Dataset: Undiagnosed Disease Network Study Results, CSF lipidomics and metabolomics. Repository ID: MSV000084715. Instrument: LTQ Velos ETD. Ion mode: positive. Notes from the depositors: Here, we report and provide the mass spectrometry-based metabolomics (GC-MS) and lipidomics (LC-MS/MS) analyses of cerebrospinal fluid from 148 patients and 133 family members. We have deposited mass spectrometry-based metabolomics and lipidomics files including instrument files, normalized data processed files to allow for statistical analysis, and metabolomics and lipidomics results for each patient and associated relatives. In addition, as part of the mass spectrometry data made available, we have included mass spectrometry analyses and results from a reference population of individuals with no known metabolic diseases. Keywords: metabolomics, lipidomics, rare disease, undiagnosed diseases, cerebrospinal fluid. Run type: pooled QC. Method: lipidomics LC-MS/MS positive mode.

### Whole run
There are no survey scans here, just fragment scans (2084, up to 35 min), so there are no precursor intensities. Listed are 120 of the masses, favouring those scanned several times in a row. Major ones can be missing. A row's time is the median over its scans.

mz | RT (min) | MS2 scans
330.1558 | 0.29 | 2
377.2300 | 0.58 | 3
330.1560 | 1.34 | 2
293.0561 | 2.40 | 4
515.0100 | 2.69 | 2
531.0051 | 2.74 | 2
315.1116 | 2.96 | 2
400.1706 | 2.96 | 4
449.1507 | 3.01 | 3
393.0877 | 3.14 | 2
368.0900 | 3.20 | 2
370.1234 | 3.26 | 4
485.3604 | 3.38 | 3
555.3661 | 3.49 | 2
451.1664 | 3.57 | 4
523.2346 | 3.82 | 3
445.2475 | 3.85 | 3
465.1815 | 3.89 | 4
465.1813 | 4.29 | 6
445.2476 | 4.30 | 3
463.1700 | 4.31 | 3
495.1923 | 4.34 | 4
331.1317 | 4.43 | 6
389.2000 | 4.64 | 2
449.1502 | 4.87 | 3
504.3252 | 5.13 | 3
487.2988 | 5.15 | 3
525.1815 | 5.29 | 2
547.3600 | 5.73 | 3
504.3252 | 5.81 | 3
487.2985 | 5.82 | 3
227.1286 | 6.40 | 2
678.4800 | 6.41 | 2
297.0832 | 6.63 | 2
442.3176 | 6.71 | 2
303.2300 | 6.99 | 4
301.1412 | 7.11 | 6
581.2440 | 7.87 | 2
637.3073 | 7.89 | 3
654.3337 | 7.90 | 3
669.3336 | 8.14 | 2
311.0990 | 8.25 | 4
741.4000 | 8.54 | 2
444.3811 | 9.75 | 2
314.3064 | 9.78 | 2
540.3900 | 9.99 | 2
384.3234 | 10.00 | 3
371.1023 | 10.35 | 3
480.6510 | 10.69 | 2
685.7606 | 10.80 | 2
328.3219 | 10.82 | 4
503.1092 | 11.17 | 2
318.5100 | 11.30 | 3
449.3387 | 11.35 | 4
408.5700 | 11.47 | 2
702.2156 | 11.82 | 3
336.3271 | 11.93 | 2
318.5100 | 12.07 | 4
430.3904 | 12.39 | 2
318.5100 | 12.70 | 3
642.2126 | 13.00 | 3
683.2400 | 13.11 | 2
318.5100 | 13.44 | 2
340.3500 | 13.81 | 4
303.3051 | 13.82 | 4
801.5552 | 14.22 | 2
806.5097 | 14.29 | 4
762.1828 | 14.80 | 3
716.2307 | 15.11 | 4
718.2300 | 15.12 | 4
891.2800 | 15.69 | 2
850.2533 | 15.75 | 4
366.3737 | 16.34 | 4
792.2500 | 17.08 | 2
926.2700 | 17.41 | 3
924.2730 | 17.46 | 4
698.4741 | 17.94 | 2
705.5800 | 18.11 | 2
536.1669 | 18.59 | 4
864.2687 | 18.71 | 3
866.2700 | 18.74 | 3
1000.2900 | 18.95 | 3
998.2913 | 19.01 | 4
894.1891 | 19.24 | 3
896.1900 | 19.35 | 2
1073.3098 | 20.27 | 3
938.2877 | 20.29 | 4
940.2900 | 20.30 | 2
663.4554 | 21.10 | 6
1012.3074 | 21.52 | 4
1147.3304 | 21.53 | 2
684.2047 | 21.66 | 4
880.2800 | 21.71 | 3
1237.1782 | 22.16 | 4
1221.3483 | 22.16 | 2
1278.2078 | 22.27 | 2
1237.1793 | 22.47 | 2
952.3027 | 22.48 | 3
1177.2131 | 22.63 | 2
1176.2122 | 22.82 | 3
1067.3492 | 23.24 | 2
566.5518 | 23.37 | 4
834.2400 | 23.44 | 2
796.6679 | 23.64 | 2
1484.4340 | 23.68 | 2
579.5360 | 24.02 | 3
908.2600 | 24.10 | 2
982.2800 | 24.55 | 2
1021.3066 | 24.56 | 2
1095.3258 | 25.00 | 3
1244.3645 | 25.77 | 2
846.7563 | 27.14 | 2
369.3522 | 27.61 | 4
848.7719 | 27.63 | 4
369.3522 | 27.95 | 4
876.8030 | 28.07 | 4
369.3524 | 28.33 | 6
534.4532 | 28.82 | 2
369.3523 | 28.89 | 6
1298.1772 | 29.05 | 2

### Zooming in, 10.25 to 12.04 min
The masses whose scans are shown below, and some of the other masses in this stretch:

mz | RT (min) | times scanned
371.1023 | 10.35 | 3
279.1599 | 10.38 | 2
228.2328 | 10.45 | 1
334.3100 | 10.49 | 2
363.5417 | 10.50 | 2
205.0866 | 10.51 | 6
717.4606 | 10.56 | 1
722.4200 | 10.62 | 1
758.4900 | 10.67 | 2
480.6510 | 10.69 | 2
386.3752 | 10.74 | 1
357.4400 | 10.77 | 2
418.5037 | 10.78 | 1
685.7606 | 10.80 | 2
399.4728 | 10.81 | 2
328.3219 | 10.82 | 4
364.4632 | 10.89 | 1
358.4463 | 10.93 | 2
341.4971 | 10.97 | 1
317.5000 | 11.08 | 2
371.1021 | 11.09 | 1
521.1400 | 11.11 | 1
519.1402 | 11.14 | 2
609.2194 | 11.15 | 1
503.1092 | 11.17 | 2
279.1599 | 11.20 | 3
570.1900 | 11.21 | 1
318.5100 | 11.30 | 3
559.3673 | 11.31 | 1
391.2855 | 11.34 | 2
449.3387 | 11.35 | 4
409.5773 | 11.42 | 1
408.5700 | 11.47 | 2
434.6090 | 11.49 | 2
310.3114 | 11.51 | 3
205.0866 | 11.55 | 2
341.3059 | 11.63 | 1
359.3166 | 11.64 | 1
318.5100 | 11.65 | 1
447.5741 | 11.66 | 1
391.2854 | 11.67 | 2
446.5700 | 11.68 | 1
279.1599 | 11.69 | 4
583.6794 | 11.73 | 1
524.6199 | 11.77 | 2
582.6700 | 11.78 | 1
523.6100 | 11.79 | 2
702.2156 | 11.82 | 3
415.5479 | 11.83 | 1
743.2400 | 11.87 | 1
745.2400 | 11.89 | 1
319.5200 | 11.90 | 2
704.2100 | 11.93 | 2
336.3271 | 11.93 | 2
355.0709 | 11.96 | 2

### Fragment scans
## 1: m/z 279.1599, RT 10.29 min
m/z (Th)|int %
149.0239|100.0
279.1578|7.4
Tentatively Dibutyl phthalate, CCCCOC(=O)c1ccccc1C(=O)OCCCC or a related isomer (C16H22O4, [M+H]+). (p = 0.52). Class: Benzene and substituted derivatives.
Peak formulas, by exact mass: 279.1578: C16H23O4+ (precursor) | 149.0239: C8H5O3+

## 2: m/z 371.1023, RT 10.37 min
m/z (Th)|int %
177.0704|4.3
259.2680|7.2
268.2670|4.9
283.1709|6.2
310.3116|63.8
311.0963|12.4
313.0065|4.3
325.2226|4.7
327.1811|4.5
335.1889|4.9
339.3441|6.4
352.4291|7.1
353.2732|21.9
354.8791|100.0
Reads as siloxane background ion. A better scan would help confirm this. (p = 0.93)

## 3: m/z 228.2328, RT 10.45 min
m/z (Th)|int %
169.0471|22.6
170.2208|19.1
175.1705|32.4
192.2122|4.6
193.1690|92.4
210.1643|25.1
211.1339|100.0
Ion formula probably C14H30NO+. A better scan would help confirm this. Some main peaks are unassigned, so the spectrum may be mixed.

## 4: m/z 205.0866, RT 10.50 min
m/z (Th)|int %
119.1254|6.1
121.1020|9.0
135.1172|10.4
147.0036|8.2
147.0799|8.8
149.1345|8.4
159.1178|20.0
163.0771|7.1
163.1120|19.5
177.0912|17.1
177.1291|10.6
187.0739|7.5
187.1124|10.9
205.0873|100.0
Ion formula probably C12H13O3+. A better scan would help confirm this.

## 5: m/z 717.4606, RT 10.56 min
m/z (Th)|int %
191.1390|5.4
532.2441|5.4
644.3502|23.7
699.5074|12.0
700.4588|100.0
[M+NH4]+ of C42H57N3O6, probably Antioxidant TH-1790, Cc1cc(C(C)(C)C)c(O)c(C)c1Cn1c(=O)n(Cc2c(C)cc(C(C)(C)C)c(O)c2C)c(=O)n(Cc2c(C)cc(C(C)(C)C)c(O)c2C)c1=O. A better scan would help confirm this. (p = 0.76).
Possible structures for C42H57N3O6 [M+NH4]+ (probability): Antioxidant TH-1790, Cc1cc(C(C)(C)C)c(O)c(C)c1Cn1c(=O)n(Cc2c(C)cc(C(C)(C)C)c(O)c2C)c(=O)n(Cc2c(C)cc(C(C)(C)C)c(O)c2C)c1=O: 0.76 | not listed: 0.24
Peak formulas, by exact mass: 700.4588: C42H60N4O5+• | 532.2441: C30H34N3O6+ | 191.1390: C8H19N2O3+

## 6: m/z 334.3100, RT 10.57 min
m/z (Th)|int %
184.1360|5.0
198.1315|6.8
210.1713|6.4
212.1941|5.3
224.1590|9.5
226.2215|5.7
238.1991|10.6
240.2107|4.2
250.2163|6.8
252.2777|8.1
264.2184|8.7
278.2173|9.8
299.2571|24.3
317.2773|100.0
Ion formula probably C22H40NO+. A better scan would help confirm this. Some main peaks are unassigned, so the spectrum may be mixed.

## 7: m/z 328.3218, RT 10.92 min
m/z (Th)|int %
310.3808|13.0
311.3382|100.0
Composition C20H42NO2+; not identified further. Some main peaks are unassigned, so the spectrum may be mixed.

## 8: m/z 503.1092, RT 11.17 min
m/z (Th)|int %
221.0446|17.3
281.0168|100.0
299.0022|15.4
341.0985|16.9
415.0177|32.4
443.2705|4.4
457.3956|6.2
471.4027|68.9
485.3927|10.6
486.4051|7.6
Reads as siloxane background ion. A better scan would help confirm this. (p = 0.93)

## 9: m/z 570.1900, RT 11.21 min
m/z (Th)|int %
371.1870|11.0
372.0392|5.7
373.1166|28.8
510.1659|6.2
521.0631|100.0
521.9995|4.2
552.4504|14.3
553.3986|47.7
Ion formula probably C28H32N3O8S+. A better scan would help confirm this. Some main peaks are unassigned, so the spectrum may be mixed.

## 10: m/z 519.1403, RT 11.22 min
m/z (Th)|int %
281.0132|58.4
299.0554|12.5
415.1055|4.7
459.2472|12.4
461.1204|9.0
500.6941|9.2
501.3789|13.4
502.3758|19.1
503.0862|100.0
Reads as siloxane background ion. A better scan would help confirm this. (p = 0.93)

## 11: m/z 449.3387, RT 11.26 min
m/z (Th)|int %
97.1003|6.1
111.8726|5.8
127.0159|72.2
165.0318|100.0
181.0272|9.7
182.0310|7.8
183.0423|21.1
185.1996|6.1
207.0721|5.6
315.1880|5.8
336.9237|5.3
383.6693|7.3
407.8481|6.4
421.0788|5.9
Ion formula probably C26H45N2O4+. A better scan would help confirm this. Some main peaks are unassigned, so the spectrum may be mixed.

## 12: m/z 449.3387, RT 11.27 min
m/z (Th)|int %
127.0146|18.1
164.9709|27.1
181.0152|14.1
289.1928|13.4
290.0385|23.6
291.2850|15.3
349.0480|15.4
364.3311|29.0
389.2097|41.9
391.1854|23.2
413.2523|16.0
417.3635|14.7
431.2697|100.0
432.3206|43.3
Ion formula probably C26H45N2O4+. A better scan would help confirm this.

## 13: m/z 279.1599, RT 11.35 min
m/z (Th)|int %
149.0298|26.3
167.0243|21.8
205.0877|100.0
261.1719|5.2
Composition C16H23O4+; not identified further. A better scan would help confirm this.

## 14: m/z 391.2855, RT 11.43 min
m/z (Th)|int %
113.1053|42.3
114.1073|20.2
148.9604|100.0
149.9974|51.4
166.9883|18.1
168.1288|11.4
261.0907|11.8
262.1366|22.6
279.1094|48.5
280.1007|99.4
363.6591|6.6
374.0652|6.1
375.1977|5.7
Ion formula probably C24H39O4+. A better scan would help confirm this. Some main peaks are unassigned, so the spectrum may be mixed.

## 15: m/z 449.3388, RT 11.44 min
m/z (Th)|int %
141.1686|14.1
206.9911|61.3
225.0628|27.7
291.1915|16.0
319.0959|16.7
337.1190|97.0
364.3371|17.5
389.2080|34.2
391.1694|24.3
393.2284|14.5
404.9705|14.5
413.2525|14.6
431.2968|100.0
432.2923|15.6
Ion formula probably C26H45N2O4+. A better scan would help confirm this. Some main peaks are unassigned, so the spectrum may be mixed.

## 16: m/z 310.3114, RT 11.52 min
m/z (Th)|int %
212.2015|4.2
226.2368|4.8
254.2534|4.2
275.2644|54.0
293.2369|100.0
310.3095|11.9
Ion formula probably C20H40NO+. Some main peaks are unassigned, so the spectrum may be mixed.

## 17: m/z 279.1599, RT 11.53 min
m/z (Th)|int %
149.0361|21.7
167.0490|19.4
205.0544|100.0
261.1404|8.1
Composition C16H23O4+; not identified further. A better scan would help confirm this. Some main peaks are unassigned, so the spectrum may be mixed.

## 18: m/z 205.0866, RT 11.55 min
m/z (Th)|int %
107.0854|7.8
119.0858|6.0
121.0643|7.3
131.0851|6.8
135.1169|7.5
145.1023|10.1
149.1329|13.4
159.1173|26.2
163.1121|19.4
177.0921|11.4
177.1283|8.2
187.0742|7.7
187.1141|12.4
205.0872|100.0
Ion formula probably C12H13O3+. A better scan would help confirm this.

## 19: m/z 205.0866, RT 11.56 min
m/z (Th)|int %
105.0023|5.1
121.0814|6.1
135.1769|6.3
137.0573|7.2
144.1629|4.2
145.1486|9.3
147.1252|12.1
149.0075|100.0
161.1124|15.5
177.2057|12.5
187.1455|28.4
Ion formula probably C12H13O3+. A better scan would help confirm this. Some main peaks are unassigned, so the spectrum may be mixed.

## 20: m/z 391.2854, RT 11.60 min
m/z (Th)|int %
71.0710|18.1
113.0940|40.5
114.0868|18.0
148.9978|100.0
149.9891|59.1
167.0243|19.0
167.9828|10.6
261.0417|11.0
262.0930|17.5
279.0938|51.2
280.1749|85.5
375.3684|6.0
Ion formula probably C24H39O4+. A better scan would help confirm this. Some main peaks are unassigned, so the spectrum may be mixed.

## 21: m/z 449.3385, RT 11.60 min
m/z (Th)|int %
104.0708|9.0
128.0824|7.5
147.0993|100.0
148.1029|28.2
Ion formula probably C26H45N2O4+. A better scan would help confirm this. Some main peaks are unassigned, so the spectrum may be mixed.

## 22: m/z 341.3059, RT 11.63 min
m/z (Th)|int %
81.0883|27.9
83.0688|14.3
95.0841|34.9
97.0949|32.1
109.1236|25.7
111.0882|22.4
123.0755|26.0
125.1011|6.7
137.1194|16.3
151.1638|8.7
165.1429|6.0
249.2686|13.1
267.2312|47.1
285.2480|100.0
Composition C21H41O3+; not identified further. A better scan would help confirm this.

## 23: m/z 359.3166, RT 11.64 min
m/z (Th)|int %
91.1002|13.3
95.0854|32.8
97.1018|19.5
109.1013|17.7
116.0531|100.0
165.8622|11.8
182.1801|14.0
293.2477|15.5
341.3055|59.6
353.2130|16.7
Composition C21H43O4+; not identified further.

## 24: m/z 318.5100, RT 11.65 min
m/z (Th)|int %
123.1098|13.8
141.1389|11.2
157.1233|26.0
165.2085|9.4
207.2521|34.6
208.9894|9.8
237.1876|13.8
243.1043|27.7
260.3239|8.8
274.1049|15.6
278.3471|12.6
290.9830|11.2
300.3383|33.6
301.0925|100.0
Unknown.

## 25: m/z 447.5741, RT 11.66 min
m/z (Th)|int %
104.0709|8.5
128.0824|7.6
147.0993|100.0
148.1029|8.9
Low-mass fragments fit 128.0824 C5H10N3O+, 104.0709 C4H10NO2+.

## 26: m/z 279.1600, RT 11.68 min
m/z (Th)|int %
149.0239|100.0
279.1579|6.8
C16H23O4+; most likely C16H22O4 as [M+H]+. No structure assigned. (p = 0.78). Class: Benzene and substituted derivatives.
Possible structures for C16H22O4 [M+H]+ (probability): Dibutyl phthalate, CCCCOC(=O)c1ccccc1C(=O)OCCCC: 0.30 | Diisobutyl phthalate, CC(C)COC(=O)c1ccccc1C(=O)OCC(C)C: 0.05 | Octyl hydrogen phthalate, CCCCCCCCOC(=O)c1ccccc1C(=O)O: 0.05 | not listed: 0.60
Peak formulas, by exact mass: 279.1579: C16H23O4+ (precursor) | 149.0239: C8H5O3+

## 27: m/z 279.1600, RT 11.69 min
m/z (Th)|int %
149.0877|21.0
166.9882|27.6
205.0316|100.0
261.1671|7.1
Composition C16H23O4+; not identified further. A better scan would help confirm this. Some main peaks are unassigned, so the spectrum may be mixed.

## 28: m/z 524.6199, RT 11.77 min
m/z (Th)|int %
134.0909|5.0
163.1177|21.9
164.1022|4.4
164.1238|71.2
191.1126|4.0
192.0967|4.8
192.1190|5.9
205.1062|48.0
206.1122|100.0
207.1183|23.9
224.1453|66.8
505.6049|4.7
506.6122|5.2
Reads as inorganic or metal-containing ion. A better scan would help confirm this. (p = 0.78)

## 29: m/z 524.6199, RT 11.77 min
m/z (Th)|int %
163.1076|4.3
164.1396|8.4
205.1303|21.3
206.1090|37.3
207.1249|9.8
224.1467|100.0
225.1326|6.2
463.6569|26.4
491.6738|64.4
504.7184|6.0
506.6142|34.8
Reads as inorganic or metal-containing ion. A better scan would help confirm this. (p = 0.78)

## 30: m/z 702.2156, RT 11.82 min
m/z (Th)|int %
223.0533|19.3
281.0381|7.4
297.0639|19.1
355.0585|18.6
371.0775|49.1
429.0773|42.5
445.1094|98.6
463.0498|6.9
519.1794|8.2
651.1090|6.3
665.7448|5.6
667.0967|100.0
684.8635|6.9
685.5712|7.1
Reads as siloxane background ion. A better scan would help confirm this. (p = 0.93)

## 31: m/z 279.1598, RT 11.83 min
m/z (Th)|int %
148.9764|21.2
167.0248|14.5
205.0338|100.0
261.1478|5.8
Composition C16H23O4+; not identified further. A better scan would help confirm this. Some main peaks are unassigned, so the spectrum may be mixed.

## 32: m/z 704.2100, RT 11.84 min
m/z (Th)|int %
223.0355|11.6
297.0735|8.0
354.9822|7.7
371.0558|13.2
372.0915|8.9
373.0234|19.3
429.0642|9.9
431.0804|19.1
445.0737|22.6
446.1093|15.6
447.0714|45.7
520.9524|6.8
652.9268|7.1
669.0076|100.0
Reads as siloxane background ion. A better scan would help confirm this. (p = 0.78)

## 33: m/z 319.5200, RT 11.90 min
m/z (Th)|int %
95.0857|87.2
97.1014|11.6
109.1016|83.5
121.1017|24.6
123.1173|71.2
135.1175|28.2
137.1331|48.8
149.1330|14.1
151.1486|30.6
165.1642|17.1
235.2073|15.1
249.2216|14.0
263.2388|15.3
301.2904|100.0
Low-mass fragments fit 109.1016 C8H13+, 97.1014 C7H13+, 95.0857 C7H11+.

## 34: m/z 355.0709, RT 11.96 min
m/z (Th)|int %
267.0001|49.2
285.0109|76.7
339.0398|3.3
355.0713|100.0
Reads as siloxane background ion. (p = 0.95)

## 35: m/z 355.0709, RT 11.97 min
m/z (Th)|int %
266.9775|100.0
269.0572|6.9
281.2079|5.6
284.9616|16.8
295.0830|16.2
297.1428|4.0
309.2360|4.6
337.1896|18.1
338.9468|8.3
Reads as siloxane background ion. A better scan would help confirm this. (p = 0.93)

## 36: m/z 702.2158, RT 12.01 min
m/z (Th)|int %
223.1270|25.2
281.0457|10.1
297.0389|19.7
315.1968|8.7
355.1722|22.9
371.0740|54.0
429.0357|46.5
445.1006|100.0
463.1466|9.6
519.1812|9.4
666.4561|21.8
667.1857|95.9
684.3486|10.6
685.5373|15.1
Reads as siloxane background ion. A better scan would help confirm this. (p = 0.93)

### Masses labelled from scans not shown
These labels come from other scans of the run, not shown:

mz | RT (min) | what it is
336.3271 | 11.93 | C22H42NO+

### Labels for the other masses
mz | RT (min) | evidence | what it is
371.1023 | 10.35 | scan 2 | probably a siloxane background ion
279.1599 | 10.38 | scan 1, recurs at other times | tentatively Dibutyl phthalate or an isomer, C16H22O4 [M+H]+, usually a lab contaminant (perhaps background, or a peak's tail)
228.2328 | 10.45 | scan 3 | tentatively C14H30NO+ (the spectrum may be mixed)
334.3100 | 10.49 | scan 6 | tentatively C22H40NO+ (the spectrum may be mixed)
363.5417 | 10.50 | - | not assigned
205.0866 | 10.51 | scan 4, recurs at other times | tentatively C12H13O3+ (perhaps background, or a peak's tail)
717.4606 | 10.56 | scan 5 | likely Antioxidant TH-1790, C42H57N3O6 [M+NH4]+, usually a lab contaminant
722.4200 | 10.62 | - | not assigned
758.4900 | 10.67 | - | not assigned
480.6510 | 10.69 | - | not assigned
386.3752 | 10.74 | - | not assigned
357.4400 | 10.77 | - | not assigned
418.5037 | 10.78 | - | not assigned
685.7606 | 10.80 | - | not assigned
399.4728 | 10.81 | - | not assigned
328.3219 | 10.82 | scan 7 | probably C20H42NO2+ (the spectrum may be mixed)
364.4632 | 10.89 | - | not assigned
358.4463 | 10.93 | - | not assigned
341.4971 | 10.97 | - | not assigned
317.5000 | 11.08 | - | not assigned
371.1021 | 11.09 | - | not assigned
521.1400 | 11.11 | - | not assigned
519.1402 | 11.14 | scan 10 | probably a siloxane background ion
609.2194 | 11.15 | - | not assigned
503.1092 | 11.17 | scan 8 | probably a siloxane background ion
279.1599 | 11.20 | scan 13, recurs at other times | probably C16H23O4+ (perhaps background, or a peak's tail)
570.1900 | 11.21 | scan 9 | tentatively C28H32N3O8S+ (the spectrum may be mixed)
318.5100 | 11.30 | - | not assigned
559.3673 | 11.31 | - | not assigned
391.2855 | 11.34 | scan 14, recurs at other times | tentatively C24H39O4+ (the spectrum may be mixed) (perhaps background, or a peak's tail)
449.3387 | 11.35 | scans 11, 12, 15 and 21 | tentatively C26H45N2O4+ (the spectrum may be mixed)
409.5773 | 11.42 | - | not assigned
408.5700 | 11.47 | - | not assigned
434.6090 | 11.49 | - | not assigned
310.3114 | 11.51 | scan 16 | tentatively C20H40NO+ (the spectrum may be mixed)
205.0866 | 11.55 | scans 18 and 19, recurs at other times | tentatively C12H13O3+ (perhaps background, or a peak's tail)
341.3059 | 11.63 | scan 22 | probably C21H41O3+
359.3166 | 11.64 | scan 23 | probably C21H43O4+
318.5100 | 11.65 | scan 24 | not assigned
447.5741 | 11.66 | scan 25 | not assigned
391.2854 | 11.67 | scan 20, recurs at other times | tentatively C24H39O4+ (the spectrum may be mixed) (perhaps background, or a peak's tail)
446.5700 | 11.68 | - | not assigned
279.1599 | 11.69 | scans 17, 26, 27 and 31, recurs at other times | probably C16H22O4 [M+H]+ (perhaps background, or a peak's tail)
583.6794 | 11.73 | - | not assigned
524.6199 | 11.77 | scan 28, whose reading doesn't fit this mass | not assigned
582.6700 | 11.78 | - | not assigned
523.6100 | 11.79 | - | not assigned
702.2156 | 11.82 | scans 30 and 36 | probably a siloxane background ion
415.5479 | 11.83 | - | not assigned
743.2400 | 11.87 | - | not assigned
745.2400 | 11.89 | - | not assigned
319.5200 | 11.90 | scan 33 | not assigned
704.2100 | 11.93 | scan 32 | probably a siloxane background ion
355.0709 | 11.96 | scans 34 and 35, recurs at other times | probably a siloxane background ion (perhaps background, or a peak's tail)